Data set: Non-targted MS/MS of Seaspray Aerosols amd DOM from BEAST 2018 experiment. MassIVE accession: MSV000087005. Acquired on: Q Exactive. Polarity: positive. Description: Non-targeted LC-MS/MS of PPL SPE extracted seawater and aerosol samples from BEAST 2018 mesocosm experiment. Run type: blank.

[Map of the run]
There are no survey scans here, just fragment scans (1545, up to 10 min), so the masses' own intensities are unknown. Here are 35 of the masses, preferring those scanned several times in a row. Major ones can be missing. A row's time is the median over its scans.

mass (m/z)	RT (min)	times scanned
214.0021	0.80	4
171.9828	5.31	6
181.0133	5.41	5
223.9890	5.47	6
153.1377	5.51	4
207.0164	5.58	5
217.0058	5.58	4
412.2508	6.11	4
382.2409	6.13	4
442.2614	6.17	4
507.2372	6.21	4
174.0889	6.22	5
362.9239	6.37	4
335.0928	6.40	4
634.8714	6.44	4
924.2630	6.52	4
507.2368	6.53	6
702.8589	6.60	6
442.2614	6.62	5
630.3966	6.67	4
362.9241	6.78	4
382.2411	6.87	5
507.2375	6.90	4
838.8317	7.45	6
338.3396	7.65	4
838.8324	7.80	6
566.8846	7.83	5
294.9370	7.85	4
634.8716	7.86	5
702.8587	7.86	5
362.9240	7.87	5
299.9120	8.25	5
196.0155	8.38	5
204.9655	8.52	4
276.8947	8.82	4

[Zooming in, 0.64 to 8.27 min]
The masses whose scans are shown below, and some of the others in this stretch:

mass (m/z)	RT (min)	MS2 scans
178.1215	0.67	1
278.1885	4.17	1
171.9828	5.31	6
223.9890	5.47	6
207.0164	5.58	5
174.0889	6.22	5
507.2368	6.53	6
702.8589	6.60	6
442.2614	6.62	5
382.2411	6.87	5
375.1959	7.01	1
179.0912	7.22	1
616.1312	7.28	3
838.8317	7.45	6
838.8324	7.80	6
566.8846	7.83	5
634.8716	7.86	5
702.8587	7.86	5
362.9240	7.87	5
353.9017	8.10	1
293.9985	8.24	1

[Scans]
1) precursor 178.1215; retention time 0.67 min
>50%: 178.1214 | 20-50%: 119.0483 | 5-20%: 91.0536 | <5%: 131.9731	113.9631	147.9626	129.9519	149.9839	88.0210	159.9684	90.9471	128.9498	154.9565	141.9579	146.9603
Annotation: The ion is C11H16NO+. This scan alone may not settle the call.
Possible structures for C11H16NO [M]+ (probability):
  0.46 trimethyl(phenacyl)azanium, C[N+](C)(C)CC(=O)c1ccccc1
  0.54 something else

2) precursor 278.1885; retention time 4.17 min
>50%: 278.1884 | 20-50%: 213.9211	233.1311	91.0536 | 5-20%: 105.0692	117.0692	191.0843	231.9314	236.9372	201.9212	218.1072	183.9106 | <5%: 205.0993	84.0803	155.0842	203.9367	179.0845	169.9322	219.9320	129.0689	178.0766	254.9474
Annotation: The ion is C20H24N+. Class: Dibenzocycloheptenes.

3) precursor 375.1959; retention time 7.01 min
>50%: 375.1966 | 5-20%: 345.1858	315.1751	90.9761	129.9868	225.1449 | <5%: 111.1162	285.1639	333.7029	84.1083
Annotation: Ion C16H32NaO8+, likely [M+Na]+ of C16H32O8; structure open.

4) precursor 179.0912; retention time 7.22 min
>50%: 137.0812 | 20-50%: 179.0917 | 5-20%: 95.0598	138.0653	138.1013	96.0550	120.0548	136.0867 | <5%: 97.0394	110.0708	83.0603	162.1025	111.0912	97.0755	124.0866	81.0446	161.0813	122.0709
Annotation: Ion C8H11N4O+, likely [M+H]+ of C8H10N4O; structure open.

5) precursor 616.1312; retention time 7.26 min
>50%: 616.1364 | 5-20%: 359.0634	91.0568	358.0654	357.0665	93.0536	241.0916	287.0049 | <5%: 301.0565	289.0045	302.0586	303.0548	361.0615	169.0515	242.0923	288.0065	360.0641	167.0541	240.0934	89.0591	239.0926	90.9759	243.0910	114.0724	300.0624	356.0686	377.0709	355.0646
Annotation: Not annotated.

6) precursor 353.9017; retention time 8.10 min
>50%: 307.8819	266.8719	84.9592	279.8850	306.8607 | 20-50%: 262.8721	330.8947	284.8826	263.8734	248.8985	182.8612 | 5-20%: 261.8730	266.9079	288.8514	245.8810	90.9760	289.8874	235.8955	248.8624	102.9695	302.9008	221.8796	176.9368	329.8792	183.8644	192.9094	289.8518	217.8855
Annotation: Likely inorganic or metal-containing ion.

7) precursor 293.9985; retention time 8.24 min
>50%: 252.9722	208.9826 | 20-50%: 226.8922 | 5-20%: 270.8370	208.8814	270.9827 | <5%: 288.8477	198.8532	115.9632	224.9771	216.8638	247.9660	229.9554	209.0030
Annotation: Likely inorganic or metal-containing ion.

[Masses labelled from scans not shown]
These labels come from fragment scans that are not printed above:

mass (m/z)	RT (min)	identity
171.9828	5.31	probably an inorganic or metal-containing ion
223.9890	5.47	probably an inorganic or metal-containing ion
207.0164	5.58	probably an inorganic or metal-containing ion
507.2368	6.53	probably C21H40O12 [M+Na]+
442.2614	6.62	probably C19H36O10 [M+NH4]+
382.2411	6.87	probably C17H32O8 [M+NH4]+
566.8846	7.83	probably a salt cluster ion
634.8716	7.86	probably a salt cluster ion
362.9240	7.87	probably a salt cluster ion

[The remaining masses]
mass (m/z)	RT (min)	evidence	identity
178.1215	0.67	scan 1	probably C11H16NO+
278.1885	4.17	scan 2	C20H24N+
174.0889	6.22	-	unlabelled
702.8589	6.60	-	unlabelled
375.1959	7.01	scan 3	probably C16H32O8 [M+Na]+
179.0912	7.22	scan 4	probably C8H10N4O [M+H]+
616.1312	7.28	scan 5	unlabelled
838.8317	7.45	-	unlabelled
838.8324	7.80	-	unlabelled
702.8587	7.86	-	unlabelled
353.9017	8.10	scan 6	probably an inorganic or metal-containing ion
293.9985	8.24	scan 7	probably an inorganic or metal-containing ion